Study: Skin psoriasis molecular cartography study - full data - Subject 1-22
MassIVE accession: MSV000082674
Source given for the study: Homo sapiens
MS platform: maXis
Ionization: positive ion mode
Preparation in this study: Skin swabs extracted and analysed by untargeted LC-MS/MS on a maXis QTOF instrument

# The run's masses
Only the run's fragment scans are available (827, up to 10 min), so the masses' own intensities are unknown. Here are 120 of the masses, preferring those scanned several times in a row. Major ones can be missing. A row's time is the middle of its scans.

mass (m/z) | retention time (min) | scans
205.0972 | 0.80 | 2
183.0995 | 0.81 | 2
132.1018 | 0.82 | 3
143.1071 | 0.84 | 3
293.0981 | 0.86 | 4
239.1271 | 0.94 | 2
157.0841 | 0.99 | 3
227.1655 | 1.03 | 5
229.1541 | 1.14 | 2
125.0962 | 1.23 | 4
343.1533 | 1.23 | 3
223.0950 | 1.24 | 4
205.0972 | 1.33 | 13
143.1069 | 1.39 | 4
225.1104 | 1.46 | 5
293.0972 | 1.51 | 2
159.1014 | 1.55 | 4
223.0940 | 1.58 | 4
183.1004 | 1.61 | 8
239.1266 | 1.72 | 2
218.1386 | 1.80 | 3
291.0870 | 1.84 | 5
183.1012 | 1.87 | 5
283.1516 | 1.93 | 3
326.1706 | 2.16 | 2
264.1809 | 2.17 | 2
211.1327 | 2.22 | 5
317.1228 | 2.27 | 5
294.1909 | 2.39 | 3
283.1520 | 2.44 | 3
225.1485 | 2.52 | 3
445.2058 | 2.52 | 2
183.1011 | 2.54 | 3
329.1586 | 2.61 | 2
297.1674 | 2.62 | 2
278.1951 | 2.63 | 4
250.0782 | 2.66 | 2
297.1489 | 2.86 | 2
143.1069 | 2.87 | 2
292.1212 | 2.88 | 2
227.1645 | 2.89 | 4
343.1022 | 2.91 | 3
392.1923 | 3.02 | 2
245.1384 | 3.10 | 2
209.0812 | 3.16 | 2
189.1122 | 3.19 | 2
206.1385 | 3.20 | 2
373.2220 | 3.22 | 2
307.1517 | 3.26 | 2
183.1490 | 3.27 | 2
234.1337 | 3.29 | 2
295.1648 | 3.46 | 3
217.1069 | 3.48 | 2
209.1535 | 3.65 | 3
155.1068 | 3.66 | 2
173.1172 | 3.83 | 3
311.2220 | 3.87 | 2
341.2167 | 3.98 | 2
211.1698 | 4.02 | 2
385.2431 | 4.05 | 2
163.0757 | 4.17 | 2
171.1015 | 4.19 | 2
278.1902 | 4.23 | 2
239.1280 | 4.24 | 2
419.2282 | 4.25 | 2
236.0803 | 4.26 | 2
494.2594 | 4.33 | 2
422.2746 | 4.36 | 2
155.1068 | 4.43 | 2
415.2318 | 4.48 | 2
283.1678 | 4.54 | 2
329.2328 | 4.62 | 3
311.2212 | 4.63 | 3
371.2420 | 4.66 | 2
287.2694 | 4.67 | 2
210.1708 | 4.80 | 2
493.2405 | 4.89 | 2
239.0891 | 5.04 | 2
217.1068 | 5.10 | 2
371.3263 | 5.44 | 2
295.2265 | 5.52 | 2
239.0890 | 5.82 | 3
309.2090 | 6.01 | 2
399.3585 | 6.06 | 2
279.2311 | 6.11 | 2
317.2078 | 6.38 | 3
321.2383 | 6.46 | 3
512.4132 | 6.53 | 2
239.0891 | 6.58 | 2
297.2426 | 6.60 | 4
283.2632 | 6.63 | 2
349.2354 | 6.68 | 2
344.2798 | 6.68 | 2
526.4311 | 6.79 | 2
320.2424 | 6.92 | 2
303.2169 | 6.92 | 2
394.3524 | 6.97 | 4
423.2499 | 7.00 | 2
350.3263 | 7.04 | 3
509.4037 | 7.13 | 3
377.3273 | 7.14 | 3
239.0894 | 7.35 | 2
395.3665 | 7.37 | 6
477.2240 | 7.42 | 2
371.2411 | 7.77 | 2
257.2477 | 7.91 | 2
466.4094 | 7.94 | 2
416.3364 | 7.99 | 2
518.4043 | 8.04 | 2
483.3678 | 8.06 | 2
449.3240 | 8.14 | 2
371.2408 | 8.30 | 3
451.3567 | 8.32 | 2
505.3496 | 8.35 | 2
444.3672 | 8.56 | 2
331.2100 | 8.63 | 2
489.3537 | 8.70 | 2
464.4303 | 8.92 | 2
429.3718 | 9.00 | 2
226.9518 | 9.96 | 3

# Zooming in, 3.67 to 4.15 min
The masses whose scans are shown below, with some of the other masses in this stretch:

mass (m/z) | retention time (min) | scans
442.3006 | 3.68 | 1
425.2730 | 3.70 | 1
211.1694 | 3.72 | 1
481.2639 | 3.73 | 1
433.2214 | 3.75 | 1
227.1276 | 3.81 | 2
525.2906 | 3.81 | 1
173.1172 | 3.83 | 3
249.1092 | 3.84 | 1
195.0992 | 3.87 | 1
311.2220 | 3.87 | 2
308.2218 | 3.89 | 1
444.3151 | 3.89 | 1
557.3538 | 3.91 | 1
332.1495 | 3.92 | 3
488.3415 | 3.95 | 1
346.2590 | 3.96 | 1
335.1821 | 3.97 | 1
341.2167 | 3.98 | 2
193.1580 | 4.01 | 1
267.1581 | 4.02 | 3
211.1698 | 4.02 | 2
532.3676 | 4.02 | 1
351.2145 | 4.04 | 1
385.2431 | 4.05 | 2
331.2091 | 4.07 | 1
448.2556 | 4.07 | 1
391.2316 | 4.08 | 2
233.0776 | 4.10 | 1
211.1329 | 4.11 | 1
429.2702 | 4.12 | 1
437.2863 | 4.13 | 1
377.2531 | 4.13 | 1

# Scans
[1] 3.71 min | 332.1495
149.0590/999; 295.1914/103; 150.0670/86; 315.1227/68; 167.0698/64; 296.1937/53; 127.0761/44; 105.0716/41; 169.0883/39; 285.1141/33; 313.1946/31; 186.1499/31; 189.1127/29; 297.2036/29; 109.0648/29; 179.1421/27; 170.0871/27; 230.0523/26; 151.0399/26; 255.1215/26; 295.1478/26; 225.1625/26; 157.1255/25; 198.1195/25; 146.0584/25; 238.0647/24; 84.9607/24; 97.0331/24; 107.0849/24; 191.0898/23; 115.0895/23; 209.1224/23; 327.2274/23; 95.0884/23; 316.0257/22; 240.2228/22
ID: Fragment formulas: 315.1227 C18H19O5+, 167.0698 C9H11O3+, 149.0590 C9H9O2+, 127.0761 C7H11O2+. Ion formula C18H22NO5+; adduct and structure open. Confidence 0.95.

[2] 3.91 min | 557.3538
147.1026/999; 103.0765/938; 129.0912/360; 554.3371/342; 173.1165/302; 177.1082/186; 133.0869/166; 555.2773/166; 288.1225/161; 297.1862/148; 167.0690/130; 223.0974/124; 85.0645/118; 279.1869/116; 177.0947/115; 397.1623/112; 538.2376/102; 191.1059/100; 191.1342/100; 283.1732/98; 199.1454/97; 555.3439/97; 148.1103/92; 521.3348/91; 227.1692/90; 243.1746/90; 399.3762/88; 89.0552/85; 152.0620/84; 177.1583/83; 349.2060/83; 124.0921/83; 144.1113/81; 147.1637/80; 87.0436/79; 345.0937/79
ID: Peaks explained: 173.1165 C9H17O3+, 147.1026 C7H15O3+, 129.0912 C7H13O2+, 103.0765 C5H11O2+. Tentative composition C26H53O12+. Confidence 0.60.
Possible structures for C26H52O12 [M+H]+ (probability): C=CCOCCOCCOCCOCCOCCOCCOCCOCCOCCOCCOCCOC 10%; COCCOCCOCCOCCOCCOCCOCCOCCOCCOCCC(=O)OC(C)(C)C 7%; CCC(C)C(=O)OCCOCCOCCOCCOCCOCCOCCOCCOCCOCCOC 5%; other 78%

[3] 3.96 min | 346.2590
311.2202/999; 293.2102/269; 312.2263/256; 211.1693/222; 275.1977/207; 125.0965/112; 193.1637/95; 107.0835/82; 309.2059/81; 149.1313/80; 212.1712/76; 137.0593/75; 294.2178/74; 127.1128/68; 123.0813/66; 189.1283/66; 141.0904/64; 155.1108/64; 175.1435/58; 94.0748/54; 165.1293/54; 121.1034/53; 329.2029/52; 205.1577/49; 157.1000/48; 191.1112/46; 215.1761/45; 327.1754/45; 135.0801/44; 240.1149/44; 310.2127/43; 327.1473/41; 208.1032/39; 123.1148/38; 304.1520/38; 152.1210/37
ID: Fragment formulas: 311.2202 C18H31O4+, 293.2102 C18H29O3+, 211.1693 C13H23O2+. C18H36NO5+; most likely C18H32O5 as [M+NH4]+. No structure assigned. Confidence 0.95.

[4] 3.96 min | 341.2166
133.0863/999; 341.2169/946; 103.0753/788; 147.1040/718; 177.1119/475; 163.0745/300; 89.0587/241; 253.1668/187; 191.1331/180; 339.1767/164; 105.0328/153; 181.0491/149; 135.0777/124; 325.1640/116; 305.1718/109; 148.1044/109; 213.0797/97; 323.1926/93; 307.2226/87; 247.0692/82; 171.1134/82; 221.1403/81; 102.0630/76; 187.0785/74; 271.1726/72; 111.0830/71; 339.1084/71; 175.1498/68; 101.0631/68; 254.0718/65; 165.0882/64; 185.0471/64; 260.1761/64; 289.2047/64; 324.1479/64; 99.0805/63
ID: Peaks explained: 177.1119 C8H17O4+, 133.0863 C6H13O3+, 103.0753 C5H11O2+. C15H33O8+; most likely C15H32O8 as [M+H]+. No structure assigned. Confidence 0.90. Class: Organooxygen compounds.
Possible structures for C15H32O8 [M+H]+ (probability): COCCOCCOCCOCCOCCOCCOCCO 38%; other 62%

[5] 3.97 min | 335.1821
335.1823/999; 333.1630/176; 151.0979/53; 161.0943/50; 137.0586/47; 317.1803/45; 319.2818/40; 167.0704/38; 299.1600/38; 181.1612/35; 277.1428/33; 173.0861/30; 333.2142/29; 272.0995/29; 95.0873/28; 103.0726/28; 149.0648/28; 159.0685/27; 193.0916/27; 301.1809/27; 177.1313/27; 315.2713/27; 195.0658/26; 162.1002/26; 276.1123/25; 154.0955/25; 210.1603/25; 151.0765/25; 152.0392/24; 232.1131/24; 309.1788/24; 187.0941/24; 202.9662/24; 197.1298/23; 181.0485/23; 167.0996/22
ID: Tentative composition C17H28NaO5+. This ion alone may not settle the call.

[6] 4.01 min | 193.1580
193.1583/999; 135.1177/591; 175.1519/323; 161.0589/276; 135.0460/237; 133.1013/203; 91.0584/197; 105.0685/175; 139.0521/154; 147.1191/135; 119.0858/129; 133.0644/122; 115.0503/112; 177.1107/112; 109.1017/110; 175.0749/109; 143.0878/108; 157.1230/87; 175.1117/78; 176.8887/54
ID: Peaks explained: 135.1177 C10H15+, 133.1013 C10H13+, 119.0858 C9H11+, 109.1017 C8H13+. C13H21O+; most likely C13H20O as [M+H]+. No structure assigned.

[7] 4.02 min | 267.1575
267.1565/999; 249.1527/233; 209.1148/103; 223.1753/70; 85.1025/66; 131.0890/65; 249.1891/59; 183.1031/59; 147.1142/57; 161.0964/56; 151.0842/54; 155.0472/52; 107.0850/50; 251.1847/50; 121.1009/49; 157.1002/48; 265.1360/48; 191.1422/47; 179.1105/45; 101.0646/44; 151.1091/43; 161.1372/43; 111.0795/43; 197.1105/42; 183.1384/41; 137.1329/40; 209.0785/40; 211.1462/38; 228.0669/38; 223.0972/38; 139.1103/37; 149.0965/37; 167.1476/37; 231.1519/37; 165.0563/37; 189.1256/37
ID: Tentative composition C15H23O4+. This scan alone may not settle the call.

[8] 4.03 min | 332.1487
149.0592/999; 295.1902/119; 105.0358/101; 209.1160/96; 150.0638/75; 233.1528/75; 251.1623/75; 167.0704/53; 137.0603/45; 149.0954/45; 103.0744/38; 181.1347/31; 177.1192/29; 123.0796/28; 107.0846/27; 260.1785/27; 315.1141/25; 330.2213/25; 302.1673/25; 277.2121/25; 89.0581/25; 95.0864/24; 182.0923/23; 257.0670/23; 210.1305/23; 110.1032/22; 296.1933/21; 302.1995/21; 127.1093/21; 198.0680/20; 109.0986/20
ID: Assigned ions: 233.1528 C15H21O2+, 209.1160 C12H17O3+, 167.0704 C9H11O3+, 149.0592 C9H9O2+. Tentative composition C18H22NO5+. Confidence 0.89.

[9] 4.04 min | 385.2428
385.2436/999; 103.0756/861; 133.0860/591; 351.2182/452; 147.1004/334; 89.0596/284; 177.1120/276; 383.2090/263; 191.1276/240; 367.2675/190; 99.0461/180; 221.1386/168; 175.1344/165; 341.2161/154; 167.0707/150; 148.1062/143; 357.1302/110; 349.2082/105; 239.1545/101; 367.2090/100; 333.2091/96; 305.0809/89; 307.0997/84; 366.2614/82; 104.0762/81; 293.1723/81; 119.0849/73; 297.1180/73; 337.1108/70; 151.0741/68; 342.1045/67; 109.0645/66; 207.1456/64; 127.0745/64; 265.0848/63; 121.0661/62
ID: Fragments: 133.0860 C6H13O3+, 103.0756 C5H11O2+. C17H37O9+; most likely C17H36O9 as [M+H]+. No structure assigned. Confidence 0.75.
Possible structures for C17H36O9 [M+H]+ (probability): COCCOCCOCCOCCOCCOCCOCCOCCO 44%; 1,3-bis[2-[2-(2-methoxyethoxy)ethoxy]ethoxy]propan-2-ol, COCCOCCOCCOCC(O)COCCOCCOCCOC 3%; other 53%

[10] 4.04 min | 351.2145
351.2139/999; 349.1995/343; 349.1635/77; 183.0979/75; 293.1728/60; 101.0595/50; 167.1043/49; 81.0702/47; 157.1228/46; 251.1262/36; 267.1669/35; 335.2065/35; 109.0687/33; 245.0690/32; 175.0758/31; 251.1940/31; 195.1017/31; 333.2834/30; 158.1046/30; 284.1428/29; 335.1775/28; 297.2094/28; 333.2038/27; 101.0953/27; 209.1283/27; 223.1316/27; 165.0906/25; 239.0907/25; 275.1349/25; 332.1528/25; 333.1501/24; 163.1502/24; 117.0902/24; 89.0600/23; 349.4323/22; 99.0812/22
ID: Comes out with scan 3, and together they fit one molecule, C18H32O5, as [M+NH4]+ there and [M+Na]+ here. From this scan alone: Ion formula C20H31O5+; adduct and structure open. This scan alone may not settle the call.

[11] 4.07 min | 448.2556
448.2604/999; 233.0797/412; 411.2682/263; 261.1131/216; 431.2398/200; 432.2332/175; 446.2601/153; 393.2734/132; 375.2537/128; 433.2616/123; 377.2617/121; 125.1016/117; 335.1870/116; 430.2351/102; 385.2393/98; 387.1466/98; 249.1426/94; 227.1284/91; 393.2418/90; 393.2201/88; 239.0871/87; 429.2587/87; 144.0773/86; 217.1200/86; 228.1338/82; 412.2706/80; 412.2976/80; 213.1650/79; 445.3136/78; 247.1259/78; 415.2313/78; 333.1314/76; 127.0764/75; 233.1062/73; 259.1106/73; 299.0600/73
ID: Small ions: 127.0764 C7H11O2+.

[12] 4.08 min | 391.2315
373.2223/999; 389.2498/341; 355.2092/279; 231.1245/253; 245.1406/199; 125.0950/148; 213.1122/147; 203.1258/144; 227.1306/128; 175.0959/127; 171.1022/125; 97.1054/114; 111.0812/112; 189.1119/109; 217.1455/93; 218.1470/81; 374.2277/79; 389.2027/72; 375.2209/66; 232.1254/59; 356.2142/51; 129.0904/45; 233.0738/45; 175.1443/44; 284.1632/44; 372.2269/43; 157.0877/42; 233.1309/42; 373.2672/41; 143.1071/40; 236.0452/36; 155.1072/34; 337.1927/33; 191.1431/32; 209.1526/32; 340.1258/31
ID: Tentative composition C15H31N6O6+. This scan alone may not settle the call. Confidence 0.76.

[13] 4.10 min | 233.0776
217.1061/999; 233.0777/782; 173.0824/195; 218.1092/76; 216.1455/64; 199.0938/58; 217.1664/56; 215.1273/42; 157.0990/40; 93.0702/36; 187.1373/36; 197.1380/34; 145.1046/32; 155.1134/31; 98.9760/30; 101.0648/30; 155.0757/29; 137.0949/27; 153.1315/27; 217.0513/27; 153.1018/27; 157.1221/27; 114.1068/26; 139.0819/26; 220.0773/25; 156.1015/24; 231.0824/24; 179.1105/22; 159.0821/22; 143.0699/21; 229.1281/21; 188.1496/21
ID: Tentative composition C11H14NaO4+. This ion alone may not settle the call.

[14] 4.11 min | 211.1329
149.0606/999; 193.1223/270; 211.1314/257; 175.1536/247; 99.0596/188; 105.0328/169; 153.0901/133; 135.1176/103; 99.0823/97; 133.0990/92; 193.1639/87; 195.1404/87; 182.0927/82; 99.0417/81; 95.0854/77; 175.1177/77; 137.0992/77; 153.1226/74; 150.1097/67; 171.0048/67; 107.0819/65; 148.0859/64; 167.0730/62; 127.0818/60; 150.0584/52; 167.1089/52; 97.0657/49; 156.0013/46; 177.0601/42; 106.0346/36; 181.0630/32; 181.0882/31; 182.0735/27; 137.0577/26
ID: Assigned product ions: 193.1223 C12H17O2+, 153.0901 C9H13O2+, 149.0606 C9H9O2+, 135.1176 C10H15+, 105.0328 C7H5O+, 95.0854 C7H11+. Ion formula C12H19O3+; adduct and structure open. Confidence 0.98.

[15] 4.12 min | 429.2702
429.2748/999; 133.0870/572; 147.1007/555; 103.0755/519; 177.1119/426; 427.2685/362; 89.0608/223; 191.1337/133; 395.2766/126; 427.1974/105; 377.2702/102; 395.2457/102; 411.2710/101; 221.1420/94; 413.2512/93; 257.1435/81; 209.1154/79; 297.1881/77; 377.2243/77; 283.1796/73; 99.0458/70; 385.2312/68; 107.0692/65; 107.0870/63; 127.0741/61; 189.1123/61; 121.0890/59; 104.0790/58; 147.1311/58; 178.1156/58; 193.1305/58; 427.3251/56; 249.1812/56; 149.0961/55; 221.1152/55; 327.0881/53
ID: Small ions: 107.0692 C4H11O3+, 89.0608 C4H9O2+. Commonly read as 89.0608 (polyethylene glycol unit), though other structures fit.

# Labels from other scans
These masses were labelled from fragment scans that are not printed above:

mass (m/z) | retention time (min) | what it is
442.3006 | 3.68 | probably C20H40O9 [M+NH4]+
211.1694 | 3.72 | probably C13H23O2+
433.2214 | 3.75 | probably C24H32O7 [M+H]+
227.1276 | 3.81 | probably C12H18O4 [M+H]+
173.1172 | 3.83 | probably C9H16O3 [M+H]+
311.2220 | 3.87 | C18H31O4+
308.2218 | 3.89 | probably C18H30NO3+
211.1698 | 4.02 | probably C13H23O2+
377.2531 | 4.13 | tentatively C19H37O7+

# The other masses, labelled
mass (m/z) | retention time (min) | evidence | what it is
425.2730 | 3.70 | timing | probably [M+H]+ of the molecule that gives 442.3006 (C20H40O9)
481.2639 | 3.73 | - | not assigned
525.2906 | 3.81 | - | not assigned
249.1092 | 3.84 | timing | probably [M+Na]+ of the molecule that gives 227.1276 (C12H18O4)
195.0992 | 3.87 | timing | probably [M+Na]+ of the molecule that gives 173.1172 (C9H16O3)
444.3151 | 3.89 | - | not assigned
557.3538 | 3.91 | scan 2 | tentatively C26H53O12+
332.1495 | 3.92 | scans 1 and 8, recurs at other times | C18H22NO5+ (perhaps background, or a peak's tail)
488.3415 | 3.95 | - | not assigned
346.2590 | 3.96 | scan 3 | probably C18H32O5 [M+NH4]+
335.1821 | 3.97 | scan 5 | tentatively C17H28NaO5+
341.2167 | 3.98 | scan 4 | probably C15H32O8 [M+H]+
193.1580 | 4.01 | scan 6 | probably C13H20O [M+H]+
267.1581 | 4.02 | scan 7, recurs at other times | tentatively C15H23O4+ (perhaps background, or a peak's tail)
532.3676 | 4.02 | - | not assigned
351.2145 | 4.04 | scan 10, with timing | probably C20H31O5+, though it may just be [M+Na]+ of the molecule that gives 346.2590 (C18H32O5)
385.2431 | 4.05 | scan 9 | probably C17H36O9 [M+H]+
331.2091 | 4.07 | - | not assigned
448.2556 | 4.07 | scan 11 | not assigned
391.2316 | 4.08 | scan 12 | tentatively C15H31N6O6+
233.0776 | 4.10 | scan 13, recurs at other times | tentatively C11H14NaO4+ (perhaps background, or a peak's tail)
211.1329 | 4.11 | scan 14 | C12H19O3+
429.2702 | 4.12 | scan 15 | not assigned
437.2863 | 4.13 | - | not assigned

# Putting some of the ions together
- At 3.68 min, 2 masses probably come from one molecule, C20H40O9: 442.3006 [M+NH4]+ and 425.2730 [M+H]+.
- At 3.81 min, 2 masses probably come from one molecule, C12H18O4: 227.1276 [M+H]+ and 249.1092 [M+Na]+.
- At 3.83 min, 2 masses probably come from one molecule, C9H16O3: 173.1172 [M+H]+ and 195.0992 [M+Na]+.